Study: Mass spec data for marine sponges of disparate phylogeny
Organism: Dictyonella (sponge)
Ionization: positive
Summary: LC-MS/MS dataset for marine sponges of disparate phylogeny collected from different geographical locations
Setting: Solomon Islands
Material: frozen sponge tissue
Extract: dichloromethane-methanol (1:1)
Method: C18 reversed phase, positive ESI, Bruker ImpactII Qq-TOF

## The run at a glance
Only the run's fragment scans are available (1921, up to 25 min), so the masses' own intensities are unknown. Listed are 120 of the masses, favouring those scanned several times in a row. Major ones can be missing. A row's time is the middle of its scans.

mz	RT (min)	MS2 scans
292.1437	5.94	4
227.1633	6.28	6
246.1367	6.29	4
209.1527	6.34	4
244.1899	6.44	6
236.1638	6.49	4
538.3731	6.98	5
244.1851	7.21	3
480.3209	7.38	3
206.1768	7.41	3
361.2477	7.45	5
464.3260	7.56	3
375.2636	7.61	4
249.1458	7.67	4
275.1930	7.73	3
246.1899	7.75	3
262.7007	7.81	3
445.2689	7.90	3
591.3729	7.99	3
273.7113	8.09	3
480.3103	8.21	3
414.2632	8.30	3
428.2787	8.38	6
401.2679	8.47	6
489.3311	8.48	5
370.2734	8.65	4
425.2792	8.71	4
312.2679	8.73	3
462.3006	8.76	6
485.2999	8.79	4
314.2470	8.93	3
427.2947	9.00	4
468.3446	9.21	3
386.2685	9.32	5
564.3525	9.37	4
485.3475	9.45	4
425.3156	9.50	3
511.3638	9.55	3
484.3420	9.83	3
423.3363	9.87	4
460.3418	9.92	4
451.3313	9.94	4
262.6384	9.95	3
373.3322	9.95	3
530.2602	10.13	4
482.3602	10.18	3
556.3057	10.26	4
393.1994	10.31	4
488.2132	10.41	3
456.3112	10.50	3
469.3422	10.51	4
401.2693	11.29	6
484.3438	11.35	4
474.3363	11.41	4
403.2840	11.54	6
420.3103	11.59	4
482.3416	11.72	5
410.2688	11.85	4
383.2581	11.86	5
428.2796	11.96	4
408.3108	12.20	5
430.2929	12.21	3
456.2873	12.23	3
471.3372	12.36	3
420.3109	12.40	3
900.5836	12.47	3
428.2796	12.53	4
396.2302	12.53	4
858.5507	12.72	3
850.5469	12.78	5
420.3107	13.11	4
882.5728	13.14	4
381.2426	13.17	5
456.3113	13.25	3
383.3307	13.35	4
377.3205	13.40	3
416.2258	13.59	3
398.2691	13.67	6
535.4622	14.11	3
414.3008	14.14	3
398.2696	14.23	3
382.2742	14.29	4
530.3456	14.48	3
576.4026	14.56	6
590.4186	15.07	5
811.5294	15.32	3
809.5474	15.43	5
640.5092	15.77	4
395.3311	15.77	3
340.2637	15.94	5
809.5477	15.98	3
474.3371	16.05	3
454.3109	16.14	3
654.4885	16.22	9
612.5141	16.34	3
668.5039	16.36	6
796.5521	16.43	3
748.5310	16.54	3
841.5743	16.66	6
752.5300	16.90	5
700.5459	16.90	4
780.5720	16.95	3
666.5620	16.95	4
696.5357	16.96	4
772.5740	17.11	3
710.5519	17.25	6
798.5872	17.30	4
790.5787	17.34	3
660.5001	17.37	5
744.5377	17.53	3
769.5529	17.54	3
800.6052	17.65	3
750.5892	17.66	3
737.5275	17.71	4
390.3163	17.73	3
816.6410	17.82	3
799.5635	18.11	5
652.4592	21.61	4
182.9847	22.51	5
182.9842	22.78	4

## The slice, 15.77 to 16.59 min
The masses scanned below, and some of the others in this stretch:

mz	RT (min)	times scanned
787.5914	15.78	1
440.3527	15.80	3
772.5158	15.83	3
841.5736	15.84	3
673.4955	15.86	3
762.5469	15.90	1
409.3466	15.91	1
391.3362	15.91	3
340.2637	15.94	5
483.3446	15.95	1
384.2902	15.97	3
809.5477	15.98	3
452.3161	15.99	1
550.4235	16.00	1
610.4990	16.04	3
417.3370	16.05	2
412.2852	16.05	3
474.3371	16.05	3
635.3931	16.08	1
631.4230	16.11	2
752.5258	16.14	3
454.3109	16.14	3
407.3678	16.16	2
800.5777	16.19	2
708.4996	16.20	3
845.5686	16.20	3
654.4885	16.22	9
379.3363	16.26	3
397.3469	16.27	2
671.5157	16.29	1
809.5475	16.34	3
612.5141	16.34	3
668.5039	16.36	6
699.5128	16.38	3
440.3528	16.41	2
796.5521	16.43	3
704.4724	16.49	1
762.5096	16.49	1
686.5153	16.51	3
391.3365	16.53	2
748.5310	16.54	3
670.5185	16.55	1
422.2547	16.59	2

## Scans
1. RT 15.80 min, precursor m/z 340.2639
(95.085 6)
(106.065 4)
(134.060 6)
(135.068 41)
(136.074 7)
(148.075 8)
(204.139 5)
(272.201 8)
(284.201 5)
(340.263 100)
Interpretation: C23H34NO+; most likely C23H33NO as [M+H]+. No structure assigned. (p = 0.91).
Peak assignments:
  340.263 C23H34NO+ (precursor)
  284.201 C19H26NO+ loss of C4H8
  272.201 C18H26NO+ loss of C5H8
  204.139 C13H18NO+
  148.075 C9H10NO+
  134.060 C8H8NO+
  106.065 C7H8N+
  95.085 C7H11+

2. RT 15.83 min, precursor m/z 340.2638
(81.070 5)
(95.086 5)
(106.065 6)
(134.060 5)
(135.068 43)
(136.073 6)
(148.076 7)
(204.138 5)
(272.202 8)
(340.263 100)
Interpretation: C23H34NO+; most likely C23H33NO as [M+H]+. No structure assigned. (p = 0.91).
Peak assignments:
  340.263 C23H34NO+ (precursor)
  272.202 C18H26NO+ loss of C5H8
  204.138 C13H18NO+
  148.076 C9H10NO+
  134.060 C8H8NO+
  106.065 C7H8N+
  95.086 C7H11+
  81.070 C6H9+

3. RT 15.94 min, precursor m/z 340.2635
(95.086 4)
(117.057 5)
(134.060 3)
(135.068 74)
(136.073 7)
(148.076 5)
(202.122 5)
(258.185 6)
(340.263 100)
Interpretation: C23H34NO+; most likely C23H33NO as [M+H]+. No structure assigned. (p = 0.92). Class: Prenol lipids.
Peak assignments:
  340.263 C23H34NO+ (precursor)
  258.185 C17H24NO+ loss of C6H10
  202.122 C13H16NO+
  148.076 C9H10NO+
  134.060 C8H8NO+
  95.086 C7H11+

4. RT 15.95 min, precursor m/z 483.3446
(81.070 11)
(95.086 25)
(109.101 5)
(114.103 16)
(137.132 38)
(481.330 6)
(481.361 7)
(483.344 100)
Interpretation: By mass alone: 109.101 C8H13+, 95.086 C7H11+, 81.070 C6H9+.

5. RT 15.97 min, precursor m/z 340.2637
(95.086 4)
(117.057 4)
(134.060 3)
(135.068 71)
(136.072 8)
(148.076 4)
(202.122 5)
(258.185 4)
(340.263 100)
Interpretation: C23H34NO+; most likely C23H33NO as [M+H]+. No structure assigned. (p = 0.92). Class: Prenol lipids.
Peak assignments:
  340.263 C23H34NO+ (precursor)
  258.185 C17H24NO+ loss of C6H10
  202.122 C13H16NO+
  148.076 C9H10NO+
  134.060 C8H8NO+
  95.086 C7H11+

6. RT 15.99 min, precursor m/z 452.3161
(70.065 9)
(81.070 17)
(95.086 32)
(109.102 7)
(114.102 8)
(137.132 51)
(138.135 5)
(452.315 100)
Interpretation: By mass alone: 109.102 C8H13+, 95.086 C7H11+, 81.070 C6H9+, 70.065 C4H8N+. Possible markers: 70.065 (proline immonium).

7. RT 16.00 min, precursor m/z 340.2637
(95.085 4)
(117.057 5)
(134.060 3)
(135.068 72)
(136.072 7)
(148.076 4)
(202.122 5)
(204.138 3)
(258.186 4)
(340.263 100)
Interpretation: C23H34NO+; most likely C23H33NO as [M+H]+. No structure assigned. (p = 0.92). Class: Prenol lipids.
Peak assignments:
  340.263 C23H34NO+ (precursor)
  258.186 C17H24NO+ loss of C6H10
  204.138 C13H18NO+
  202.122 C13H16NO+
  148.076 C9H10NO+
  134.060 C8H8NO+
  95.085 C7H11+

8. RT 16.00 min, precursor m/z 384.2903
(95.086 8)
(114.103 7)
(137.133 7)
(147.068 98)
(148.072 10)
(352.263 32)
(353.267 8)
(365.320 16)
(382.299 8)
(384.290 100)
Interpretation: Likely siloxane background ion. (p = 0.95)

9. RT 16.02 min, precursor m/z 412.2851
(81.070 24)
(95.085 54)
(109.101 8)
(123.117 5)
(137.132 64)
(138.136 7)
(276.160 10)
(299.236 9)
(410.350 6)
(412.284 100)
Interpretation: C26H38NO3+; most likely C26H37NO3 as [M+H]+. No structure assigned. (p = 0.82).
Peak assignments:
  412.284 C26H38NO3+ (precursor)
  299.236 C21H31O+
  276.160 C16H22NO3+
  109.101 C8H13+
  95.085 C7H11+
  81.070 C6H9+

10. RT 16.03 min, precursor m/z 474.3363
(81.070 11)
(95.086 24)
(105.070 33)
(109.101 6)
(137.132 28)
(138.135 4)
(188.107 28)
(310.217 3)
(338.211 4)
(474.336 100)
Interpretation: Formula candidates: C32H44NO2+, score 0.70. If right, neutral C32H43NO2, [M+H]+. Under C32H44NO2+: fragments: 338.211 C22H28NO2+, 310.217 C21H28NO+, 188.107 C12H14NO+, 109.101 C8H13+, 105.070 C8H9+, 95.086 C7H11+, 81.070 C6H9+.

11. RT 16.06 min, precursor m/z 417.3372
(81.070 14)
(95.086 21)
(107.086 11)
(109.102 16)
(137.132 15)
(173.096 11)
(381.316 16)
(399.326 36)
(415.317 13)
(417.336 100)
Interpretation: Composition C27H45O3+; not identified further. (p = 1.00). Class: Steroids and steroid derivatives.
Peak assignments:
  417.336 C27H45O3+ (precursor)
  399.326 C27H43O2+ loss of H2O
  381.316 C27H41O+ loss of 2 H2O
  173.096 C12H13O+
  109.102 C8H13+
  107.086 C8H11+
  95.086 C7H11+
  81.070 C6H9+

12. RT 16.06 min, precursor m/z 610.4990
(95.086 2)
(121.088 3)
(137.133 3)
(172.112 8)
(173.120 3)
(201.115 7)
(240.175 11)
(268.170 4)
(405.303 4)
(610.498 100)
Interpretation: By mass alone: 95.086 C7H11+.

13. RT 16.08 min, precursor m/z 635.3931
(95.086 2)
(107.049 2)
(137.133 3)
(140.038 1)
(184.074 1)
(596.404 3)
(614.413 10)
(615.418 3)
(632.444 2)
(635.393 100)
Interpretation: By mass alone: 95.086 C7H11+.

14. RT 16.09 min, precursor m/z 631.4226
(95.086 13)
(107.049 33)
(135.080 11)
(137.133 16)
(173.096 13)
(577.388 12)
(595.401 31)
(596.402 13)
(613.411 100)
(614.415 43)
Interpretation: Precursor loses H2O to 613.411, 2 H2O to 595.401, 3 H2O to 577.388. Formula candidates: C37H59O8+, score 0.55. If right, neutral C37H58O8, [M+H]+. Under C37H59O8+: assigned ions: 613.411 C37H57O7+, 595.401 C37H55O6+, 577.388 C37H53O5+, 173.096 C12H13O+, 135.080 C9H11O+, 107.049 C7H7O+, 95.086 C7H11+.

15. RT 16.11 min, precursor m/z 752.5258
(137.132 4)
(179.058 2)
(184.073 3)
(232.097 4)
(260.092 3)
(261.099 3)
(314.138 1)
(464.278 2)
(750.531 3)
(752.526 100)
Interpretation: Level 3: PC 34:5 | C42H74NO8P | [M+H]+. Only the total of carbons and double bonds is known.
Peak assignments:
  752.526 C42H75NO8P+ (precursor)
  464.278 C22H43NO7P+
  260.092 C14H14NO4+
  232.097 C13H14NO3+
  184.073 C5H15NO4P+

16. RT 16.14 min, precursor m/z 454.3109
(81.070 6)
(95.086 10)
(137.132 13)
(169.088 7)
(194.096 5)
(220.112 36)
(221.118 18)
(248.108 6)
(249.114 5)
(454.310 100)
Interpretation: Formula candidates: C32H40NO+, score 0.84. If right, neutral C32H39NO, [M+H]+. Under C32H40NO+: assigned product ions: 248.108 C17H14NO+, 220.112 C16H14N+, 194.096 C14H12N+, 95.086 C7H11+, 81.070 C6H9+.

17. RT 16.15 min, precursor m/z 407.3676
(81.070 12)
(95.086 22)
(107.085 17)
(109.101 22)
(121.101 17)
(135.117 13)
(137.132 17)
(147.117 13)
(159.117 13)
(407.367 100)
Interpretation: Composition C30H47+; not identified further. (p = 0.97).
Peak assignments:
  407.367 C30H47+ (precursor)
  159.117 C12H15+
  147.117 C11H15+
  135.117 C10H15+
  109.101 C8H13+
  107.085 C8H11+
  95.086 C7H11+
  81.070 C6H9+

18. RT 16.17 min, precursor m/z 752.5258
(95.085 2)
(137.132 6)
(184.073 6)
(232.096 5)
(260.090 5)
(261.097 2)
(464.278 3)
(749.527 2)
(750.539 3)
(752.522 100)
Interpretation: Lipid: PC 34:5 (C42H74NO8P, [M+H]+).
Peak assignments:
  752.522 C42H75NO8P+ (precursor)
  464.278 C22H43NO7P+
  184.073 C5H15NO4P+
  95.085 C7H11+

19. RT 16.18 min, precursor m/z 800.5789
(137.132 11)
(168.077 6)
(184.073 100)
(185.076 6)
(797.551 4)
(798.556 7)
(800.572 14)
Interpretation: Probably PC 36:3;O, C44H82NO9P, as [M+H]+. (p = 0.85).
Peak assignments:
  800.572 C44H83NO9P+ (precursor)
  184.073 C5H15NO4P+
  168.077 C5H15NO3P+

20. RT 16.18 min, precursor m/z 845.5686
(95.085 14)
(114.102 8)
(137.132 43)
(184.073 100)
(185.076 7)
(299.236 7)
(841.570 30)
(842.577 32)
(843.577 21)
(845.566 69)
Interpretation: By mass alone: 95.085 C7H11+.

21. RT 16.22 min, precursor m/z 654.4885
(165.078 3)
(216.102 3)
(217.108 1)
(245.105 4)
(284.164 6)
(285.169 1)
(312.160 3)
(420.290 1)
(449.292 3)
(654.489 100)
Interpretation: Formula candidates: C37H69NO6P+, score 0.10.

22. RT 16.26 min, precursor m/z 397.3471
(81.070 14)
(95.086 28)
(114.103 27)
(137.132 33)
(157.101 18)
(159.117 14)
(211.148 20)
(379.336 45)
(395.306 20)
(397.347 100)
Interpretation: Composition C28H45O+; not identified further. (p = 1.00). Class: Steroids and steroid derivatives.
Peak assignments:
  397.347 C28H45O+ (precursor)
  379.336 C28H43+ loss of H2O
  211.148 C16H19+
  159.117 C12H15+
  157.101 C12H13+
  95.086 C7H11+
  81.070 C6H9+

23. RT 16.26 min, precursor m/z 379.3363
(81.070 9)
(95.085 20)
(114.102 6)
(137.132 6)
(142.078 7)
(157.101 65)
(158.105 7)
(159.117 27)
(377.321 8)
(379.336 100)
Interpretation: Best ion formula, uncertain: C28H43+. (p = 0.77).
Peak assignments:
  379.336 C28H43+ (precursor)
  159.117 C12H15+
  157.101 C12H13+
  95.085 C7H11+
  81.070 C6H9+
Structure candidates, most likely first:
  Cc1c2c(cc3c1CCC1(C)C3CCC1C(C)CCC(C)C(C)C)CC(O)CC2 as [M+H-H2O]+ (0.07)
  Cc1c2c(cc3c1CCC1(C)C3CCC1C(C)CCC(C)C(C)C)CCC=C2 as [M+H]+ (0.06)
  other (0.87)

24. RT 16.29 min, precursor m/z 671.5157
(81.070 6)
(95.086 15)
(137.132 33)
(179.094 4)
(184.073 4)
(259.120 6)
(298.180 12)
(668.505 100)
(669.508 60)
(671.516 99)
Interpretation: By mass alone: 95.086 C7H11+, 81.070 C6H9+.

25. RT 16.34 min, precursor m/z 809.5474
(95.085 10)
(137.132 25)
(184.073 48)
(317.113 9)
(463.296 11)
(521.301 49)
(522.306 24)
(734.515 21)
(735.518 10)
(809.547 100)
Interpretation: Precursor loses C2H5NO2 to 734.515. By mass alone: 95.085 C7H11+.

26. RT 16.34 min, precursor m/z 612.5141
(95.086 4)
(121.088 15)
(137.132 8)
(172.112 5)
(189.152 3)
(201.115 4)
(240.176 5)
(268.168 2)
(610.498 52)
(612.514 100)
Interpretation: By mass alone: 172.112 C12H14N+, 95.086 C7H11+.

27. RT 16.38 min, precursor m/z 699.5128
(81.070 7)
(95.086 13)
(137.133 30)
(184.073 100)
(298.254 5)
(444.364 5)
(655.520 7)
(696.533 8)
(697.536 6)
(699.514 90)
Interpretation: By mass alone: 95.086 C7H11+, 81.070 C6H9+.

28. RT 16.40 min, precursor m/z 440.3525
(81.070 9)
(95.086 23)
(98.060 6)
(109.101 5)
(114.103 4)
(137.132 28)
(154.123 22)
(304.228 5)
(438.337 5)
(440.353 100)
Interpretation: C29H46NO2+; most likely C29H45NO2 as [M+H]+. No structure assigned. (p = 0.76).
Peak assignments:
  440.353 C29H46NO2+ (precursor)
  304.228 C19H30NO2+
  154.123 C9H16NO+
  109.101 C8H13+
  98.060 C5H8NO+
  95.086 C7H11+
  81.070 C6H9+

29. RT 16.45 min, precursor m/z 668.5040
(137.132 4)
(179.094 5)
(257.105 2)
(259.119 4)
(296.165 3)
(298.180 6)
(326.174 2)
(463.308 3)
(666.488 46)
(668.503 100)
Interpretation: Formula candidates: C45H66NO3+, score 0.14.

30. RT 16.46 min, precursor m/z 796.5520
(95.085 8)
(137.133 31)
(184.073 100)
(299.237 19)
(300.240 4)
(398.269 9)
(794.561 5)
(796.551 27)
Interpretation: By mass alone: 95.085 C7H11+.

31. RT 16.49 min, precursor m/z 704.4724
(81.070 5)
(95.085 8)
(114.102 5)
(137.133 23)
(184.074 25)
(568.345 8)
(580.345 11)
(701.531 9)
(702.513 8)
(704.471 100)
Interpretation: By mass alone: 95.085 C7H11+, 81.070 C6H9+.

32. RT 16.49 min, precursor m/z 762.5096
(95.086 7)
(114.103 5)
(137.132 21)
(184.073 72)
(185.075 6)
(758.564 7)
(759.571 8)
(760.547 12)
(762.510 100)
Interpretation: Best ion formula, uncertain: C41H74NNaO8P+. Another ion of the same compound would help confirm this. (p = 0.56).
Peak assignments:
  762.510 C41H74NNaO8P+ (precursor)
  95.086 C7H11+

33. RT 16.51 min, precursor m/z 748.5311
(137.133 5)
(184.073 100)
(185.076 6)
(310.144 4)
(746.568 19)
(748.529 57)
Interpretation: Best ion formula, uncertain: C43H75NO7P+. (p = 0.86). Class: Glycerophospholipids.
Peak assignments:
  748.529 C43H75NO7P+ (precursor)
  184.073 C5H15NO4P+

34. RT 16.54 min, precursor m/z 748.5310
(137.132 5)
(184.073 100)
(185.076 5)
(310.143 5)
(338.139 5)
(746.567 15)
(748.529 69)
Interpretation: Best ion formula, uncertain: C43H75NO7P+. (p = 0.71). Class: Glycerophospholipids.
Peak assignments:
  748.529 C43H75NO7P+ (precursor)
  184.073 C5H15NO4P+

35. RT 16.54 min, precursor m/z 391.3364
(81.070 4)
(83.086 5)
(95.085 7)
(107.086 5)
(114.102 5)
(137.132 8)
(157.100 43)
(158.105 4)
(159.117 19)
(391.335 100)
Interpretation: Best ion formula, uncertain: C29H43+. Another ion of the same compound would help confirm this. (p = 0.57).
Peak assignments:
  391.335 C29H43+ (precursor)
  159.117 C12H15+
  157.100 C12H13+
  107.086 C8H11+
  95.085 C7H11+
  83.086 C6H11+
  81.070 C6H9+

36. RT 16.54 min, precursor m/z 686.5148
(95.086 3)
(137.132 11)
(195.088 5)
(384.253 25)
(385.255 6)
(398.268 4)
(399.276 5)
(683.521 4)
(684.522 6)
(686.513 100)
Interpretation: By mass alone: 95.086 C7H11+. Formula candidates: C45H68NO4+, score 0.08.

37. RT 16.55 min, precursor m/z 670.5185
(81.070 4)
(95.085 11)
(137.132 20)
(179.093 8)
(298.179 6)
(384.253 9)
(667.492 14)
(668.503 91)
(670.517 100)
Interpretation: By mass alone: 95.085 C7H11+. Formula candidates: C45H68NO3+, score 0.18.

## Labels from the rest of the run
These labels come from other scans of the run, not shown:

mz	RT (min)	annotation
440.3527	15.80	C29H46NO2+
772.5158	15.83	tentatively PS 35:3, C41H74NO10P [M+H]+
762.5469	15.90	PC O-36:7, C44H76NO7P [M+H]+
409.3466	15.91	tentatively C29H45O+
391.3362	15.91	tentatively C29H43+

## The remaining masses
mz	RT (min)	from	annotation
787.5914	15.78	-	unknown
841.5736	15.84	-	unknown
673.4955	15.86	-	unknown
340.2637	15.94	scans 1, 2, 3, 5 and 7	probably C23H33NO [M+H]+
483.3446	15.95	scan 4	unknown
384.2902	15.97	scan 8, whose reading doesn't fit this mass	unknown
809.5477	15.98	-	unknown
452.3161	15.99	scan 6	unknown
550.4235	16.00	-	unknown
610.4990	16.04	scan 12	unknown
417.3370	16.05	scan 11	C27H45O3+
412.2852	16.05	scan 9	probably C26H37NO3 [M+H]+
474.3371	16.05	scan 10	unknown
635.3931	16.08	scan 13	unknown
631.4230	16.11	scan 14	unknown
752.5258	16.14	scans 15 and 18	PC 34:5, C42H74NO8P [M+H]+
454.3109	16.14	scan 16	unknown
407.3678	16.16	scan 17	C30H47+
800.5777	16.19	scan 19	likely PC 36:3;O, C44H82NO9P [M+H]+
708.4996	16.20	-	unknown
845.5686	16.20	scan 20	unknown
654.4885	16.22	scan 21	unknown
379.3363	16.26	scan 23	tentatively C28H43+
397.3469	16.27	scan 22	C28H45O+
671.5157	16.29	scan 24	unknown
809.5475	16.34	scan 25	unknown
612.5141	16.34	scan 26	unknown
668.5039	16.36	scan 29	unknown
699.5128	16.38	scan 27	unknown
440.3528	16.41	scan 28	probably C29H45NO2 [M+H]+
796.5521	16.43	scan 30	unknown
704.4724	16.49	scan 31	unknown
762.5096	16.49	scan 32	tentatively C41H74NNaO8P+
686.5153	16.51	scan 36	unknown
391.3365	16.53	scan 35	tentatively C29H43+
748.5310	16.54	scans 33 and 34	tentatively C43H75NO7P+
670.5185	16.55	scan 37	unknown
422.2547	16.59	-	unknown